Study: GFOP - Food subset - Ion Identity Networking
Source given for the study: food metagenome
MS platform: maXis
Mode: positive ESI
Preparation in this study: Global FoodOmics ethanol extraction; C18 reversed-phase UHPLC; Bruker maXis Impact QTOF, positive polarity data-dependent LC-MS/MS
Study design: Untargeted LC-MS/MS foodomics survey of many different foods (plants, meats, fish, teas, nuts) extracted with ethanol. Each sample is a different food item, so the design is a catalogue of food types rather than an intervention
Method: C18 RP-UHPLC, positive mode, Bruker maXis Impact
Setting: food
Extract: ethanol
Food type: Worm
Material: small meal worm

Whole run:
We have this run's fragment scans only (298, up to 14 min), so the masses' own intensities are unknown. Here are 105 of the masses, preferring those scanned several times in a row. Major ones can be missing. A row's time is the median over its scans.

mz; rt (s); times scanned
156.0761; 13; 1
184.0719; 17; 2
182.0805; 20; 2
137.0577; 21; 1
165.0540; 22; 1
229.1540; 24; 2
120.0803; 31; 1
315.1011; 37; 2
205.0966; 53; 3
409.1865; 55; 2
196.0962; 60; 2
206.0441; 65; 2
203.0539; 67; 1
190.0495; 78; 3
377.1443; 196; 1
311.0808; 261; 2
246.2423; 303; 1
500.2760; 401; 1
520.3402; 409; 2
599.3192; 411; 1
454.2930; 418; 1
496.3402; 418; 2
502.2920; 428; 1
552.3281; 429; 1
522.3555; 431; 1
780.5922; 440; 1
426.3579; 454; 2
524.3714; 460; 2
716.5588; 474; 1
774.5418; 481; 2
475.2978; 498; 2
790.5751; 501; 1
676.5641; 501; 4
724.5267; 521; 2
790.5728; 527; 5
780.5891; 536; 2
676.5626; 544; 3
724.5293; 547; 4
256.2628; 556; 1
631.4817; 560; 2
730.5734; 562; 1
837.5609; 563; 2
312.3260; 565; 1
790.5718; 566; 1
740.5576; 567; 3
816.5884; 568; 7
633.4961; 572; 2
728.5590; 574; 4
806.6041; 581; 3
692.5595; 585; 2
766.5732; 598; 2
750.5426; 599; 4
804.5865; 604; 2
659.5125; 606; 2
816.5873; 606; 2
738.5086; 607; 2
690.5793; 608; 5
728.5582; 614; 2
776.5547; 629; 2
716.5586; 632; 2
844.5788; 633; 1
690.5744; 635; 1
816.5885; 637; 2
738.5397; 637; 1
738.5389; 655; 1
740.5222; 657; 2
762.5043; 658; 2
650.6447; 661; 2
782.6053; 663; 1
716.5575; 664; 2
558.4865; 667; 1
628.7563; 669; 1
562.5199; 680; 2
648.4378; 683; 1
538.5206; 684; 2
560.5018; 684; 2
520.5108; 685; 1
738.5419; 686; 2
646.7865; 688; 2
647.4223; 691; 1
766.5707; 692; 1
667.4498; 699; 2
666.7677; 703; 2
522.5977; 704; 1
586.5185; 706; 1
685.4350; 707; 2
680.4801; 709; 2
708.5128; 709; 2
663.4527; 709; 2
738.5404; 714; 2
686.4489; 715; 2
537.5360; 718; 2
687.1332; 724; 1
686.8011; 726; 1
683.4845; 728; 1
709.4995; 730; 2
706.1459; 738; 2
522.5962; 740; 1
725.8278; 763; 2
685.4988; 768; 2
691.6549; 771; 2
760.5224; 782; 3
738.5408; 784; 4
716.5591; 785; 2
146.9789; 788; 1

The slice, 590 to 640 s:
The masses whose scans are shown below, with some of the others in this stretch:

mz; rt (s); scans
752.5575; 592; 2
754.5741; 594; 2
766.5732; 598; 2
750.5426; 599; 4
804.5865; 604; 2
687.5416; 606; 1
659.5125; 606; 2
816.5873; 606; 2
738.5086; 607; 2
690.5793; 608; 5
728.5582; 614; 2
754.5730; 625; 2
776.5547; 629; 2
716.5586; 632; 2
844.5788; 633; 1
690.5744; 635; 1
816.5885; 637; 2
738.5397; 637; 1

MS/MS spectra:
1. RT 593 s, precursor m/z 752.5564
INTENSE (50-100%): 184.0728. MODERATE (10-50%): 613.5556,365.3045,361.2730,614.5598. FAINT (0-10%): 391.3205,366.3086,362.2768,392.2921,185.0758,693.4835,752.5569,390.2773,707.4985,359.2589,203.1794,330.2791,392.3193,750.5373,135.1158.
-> Likely formula C43H78NO7P ([M+H]+, ion C43H79NO7P+).
Peak formulas, by exact mass: 361.2730 C23H37O3+; 365.3045 C23H41O3+; 391.3205 C25H43O3+; 613.5556 C41H73O3+; 752.5569 C43H79NO7P+ precursor

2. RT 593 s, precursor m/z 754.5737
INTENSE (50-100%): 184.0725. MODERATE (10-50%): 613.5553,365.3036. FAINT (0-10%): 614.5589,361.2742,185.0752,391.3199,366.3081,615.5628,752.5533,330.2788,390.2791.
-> Composition C43H81NO7P+; not identified further.
Peak formulas, by exact mass: 361.2742 C23H37O3+; 365.3036 C23H41O3+; 391.3199 C25H43O3+; 613.5553 C41H73O3+

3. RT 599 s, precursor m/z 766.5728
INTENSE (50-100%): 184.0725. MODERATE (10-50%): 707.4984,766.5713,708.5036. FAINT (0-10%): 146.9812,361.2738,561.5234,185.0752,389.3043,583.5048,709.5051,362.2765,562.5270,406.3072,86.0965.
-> Composition C44H81NO7P+; not identified further. Likely class: Glycerophospholipids.
Peak formulas, by exact mass: 361.2738 C23H37O3+; 389.3043 C25H41O3+; 561.5234 C37H69O3+; 583.5048 C39H67O3+; 707.4984 C41H72O7P+ (loss of C3H9N); 766.5713 C44H81NO7P+ precursor

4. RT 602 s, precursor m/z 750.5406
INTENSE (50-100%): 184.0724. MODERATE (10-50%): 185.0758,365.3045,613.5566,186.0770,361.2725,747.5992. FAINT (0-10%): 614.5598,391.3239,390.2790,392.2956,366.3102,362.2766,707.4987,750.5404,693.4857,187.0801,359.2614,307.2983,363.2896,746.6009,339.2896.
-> Composition C43H77NO7P+; not identified further.
Peak formulas, by exact mass: 361.2725 C23H37O3+; 365.3045 C23H41O3+; 390.2790 C27H36NO+; 392.2956 C27H38NO+; 613.5566 C41H73O3+; 750.5404 C43H77NO7P+ precursor

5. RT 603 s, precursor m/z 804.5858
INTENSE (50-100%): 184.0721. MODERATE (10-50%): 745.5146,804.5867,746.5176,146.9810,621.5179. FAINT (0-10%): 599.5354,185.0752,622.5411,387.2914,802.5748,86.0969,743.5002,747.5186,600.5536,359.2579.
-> Tentative composition C45H84NNaO7P+.
Peak formulas, by exact mass: 146.9810 C2H5NaO4P+; 745.5146 C42H75NaO7P+ (loss of C3H9N); 804.5867 C45H84NNaO7P+ precursor

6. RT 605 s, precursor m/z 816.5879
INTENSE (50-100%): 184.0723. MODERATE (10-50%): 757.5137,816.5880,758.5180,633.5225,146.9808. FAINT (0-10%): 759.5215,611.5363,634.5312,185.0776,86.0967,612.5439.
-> Tentative composition C46H84NNaO7P+. Likely class: Glycerophospholipids.
Peak formulas, by exact mass: 86.0967 C5H12N+; 146.9808 C2H5NaO4P+; 757.5137 C43H75NaO7P+ (loss of C3H9N); 758.5180 C43H76NaO7P+•; 816.5880 C46H84NNaO7P+ precursor

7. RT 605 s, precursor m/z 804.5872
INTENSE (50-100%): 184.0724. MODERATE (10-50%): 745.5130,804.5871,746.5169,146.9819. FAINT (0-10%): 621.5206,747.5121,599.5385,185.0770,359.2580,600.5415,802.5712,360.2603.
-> Tentative composition C45H84NNaO7P+.
Peak formulas, by exact mass: 146.9819 C2H5NaO4P+; 745.5130 C42H75NaO7P+ (loss of C3H9N); 804.5871 C45H84NNaO7P+ precursor

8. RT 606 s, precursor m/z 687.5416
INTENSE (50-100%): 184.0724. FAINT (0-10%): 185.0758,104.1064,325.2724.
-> Fragments are those of a sphingomyelin. Mass fits SM 33:2;O2, C38H75N2O6P, as [M+H]+.

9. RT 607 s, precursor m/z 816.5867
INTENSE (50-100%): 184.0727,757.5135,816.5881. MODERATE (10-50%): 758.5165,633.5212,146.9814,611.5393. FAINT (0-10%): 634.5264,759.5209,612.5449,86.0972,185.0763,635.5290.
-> Tentative composition C46H84NNaO7P+.
Peak formulas, by exact mass: 86.0972 C5H12N+; 146.9814 C2H5NaO4P+; 757.5135 C43H75NaO7P+ (loss of C3H9N); 816.5881 C46H84NNaO7P+ precursor

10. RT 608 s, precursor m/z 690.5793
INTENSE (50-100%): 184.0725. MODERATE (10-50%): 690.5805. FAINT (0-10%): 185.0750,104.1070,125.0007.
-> Tentative composition C39H81NO6P+.

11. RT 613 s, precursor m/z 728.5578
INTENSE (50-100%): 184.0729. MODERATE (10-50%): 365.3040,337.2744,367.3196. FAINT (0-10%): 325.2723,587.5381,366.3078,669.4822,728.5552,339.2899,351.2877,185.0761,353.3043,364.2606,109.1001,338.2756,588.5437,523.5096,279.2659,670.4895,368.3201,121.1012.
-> Tentative composition C41H79NO7P+. Likely class: Glycerophospholipids.
Peak formulas, by exact mass: 325.2723 C20H37O3+; 337.2744 C21H37O3+; 339.2899 C21H39O3+; 351.2877 C22H39O3+; 365.3040 C23H41O3+; 367.3196 C23H43O3+; 587.5381 C39H71O3+; 669.4822 C38H70O7P+ (loss of C3H9N); 728.5552 C41H79NO7P+ precursor

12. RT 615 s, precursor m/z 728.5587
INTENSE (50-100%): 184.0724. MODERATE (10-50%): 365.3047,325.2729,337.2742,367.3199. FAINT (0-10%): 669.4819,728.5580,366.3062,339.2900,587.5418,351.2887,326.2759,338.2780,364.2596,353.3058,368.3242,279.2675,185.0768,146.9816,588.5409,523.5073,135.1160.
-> Tentative composition C41H79NO7P+. Likely class: Glycerophospholipids.
Peak formulas, by exact mass: 325.2729 C20H37O3+; 337.2742 C21H37O3+; 339.2900 C21H39O3+; 351.2887 C22H39O3+; 365.3047 C23H41O3+; 367.3199 C23H43O3+; 587.5418 C39H71O3+; 669.4819 C38H70O7P+ (loss of C3H9N); 728.5580 C41H79NO7P+ precursor

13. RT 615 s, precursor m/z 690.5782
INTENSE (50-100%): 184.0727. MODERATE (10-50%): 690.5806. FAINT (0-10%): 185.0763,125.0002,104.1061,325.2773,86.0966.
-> Tentative composition C39H81NO6P+. Likely class: Glycerophospholipids.

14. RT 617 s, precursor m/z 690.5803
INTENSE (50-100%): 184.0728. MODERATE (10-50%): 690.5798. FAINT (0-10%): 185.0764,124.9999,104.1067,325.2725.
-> Tentative composition C39H81NO6P+. Likely class: Glycerophospholipids.

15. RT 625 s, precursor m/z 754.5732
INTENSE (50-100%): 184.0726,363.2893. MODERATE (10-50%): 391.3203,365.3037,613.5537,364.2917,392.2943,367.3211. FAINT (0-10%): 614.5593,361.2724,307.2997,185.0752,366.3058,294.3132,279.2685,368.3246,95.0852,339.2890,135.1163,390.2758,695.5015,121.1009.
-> Tentative composition C43H81NO7P+.
Peak formulas, by exact mass: 294.3132 C20H40N+; 307.2997 C21H39O+; 361.2724 C23H37O3+; 363.2893 C23H39O3+; 365.3037 C23H41O3+; 367.3211 C23H43O3+; 391.3203 C25H43O3+; 392.2943 C27H38NO+; 613.5537 C41H73O3+

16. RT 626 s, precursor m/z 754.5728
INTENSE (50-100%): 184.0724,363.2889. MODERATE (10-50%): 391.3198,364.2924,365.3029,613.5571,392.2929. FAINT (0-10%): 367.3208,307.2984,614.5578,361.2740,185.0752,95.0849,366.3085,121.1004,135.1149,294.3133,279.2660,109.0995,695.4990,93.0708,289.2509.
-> Tentative composition C43H81NO7P+.
Peak formulas, by exact mass: 95.0849 C7H11+; 121.1004 C9H13+; 307.2984 C21H39O+; 361.2740 C23H37O3+; 363.2889 C23H39O3+; 365.3029 C23H41O3+; 367.3208 C23H43O3+; 391.3198 C25H43O3+; 613.5571 C41H73O3+

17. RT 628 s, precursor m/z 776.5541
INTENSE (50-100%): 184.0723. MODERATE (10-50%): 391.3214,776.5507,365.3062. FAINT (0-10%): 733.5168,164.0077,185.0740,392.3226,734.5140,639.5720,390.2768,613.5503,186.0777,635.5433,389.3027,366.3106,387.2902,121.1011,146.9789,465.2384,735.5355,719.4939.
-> Tentative composition C45H79NO7P+. A better scan would help confirm this.
Peak formulas, by exact mass: 391.3214 C25H43O3+; 733.5168 C43H74O7P+ (loss of C2H5N); 734.5140 C42H73NO7P+ (loss of C3H6); 776.5507 C45H79NO7P+ precursor

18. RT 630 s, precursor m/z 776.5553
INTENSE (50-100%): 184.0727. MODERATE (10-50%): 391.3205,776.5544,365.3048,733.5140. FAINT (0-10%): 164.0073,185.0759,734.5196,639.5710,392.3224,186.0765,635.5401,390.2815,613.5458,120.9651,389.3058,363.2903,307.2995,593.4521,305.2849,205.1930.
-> Tentative composition C45H79NO7P+. A better scan would help confirm this.
Peak formulas, by exact mass: 365.3048 C23H41O3+; 391.3205 C25H43O3+; 639.5710 C43H75O3+; 733.5140 C43H74O7P+ (loss of C2H5N)

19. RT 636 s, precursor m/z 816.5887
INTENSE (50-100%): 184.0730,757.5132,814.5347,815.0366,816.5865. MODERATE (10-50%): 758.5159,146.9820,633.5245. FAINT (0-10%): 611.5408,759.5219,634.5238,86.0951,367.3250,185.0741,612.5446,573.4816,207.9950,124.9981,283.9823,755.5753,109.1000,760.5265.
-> Tentative composition C48H83NO7P+. This spectrum alone may not be enough to confirm it.
Peak formulas, by exact mass: 86.0951 C5H12N+; 757.5132 C45H74O7P+ (loss of C3H9N); 816.5865 C48H83NO7P+ precursor

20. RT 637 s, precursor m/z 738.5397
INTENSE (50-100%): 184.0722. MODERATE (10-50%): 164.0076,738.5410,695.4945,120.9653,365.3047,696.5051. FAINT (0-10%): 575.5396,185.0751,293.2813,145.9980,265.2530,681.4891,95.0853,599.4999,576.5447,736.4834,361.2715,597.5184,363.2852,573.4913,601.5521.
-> Tentative composition C40H78NNaO7P+. Likely class: Glycerophospholipids. Another ion of the same compound would help confirm this.
Peak formulas, by exact mass: 95.0853 C7H11+; 145.9980 C2H6NNaO3P+; 164.0076 C2H8NNaO4P+; 265.2530 C18H33O+; 365.3047 C23H41O3+; 695.4945 C38H73NaO7P+ (loss of C2H5N); 738.5410 C40H78NNaO7P+ precursor

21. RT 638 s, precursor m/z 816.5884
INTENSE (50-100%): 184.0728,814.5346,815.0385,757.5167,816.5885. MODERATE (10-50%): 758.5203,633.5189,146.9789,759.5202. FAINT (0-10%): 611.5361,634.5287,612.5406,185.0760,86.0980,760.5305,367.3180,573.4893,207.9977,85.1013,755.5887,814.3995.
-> Tentative composition C48H83NO7P+. This spectrum alone may not be enough to confirm it.
Peak formulas, by exact mass: 367.3180 C23H43O3+; 611.5361 C41H71O3+; 757.5167 C45H74O7P+ (loss of C3H9N); 760.5305 C44H75NO7P+ (loss of C4H8); 816.5885 C48H83NO7P+ precursor

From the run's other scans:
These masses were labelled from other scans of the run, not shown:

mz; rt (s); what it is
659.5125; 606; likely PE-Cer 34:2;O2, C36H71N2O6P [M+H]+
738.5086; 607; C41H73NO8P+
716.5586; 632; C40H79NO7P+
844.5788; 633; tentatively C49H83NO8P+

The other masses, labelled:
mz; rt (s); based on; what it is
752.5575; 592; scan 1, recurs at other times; probably C43H78NO7P [M+H]+ (perhaps background, or a peak's tail)
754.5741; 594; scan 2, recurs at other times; C43H81NO7P+ (perhaps background, or a peak's tail)
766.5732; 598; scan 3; C44H81NO7P+
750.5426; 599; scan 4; C43H77NO7P+
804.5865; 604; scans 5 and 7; tentatively C45H84NNaO7P+
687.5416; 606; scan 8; SM 33:2;O2, C38H75N2O6P [M+H]+
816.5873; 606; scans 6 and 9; tentatively C46H84NNaO7P+
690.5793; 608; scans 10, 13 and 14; tentatively C39H81NO6P+
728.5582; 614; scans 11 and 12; tentatively C41H79NO7P+
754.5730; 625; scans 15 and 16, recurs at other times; tentatively C43H81NO7P+ (perhaps background, or a peak's tail)
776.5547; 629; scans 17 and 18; tentatively C45H79NO7P+
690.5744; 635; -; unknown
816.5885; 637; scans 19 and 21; tentatively C48H83NO7P+
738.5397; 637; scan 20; tentatively C40H78NNaO7P+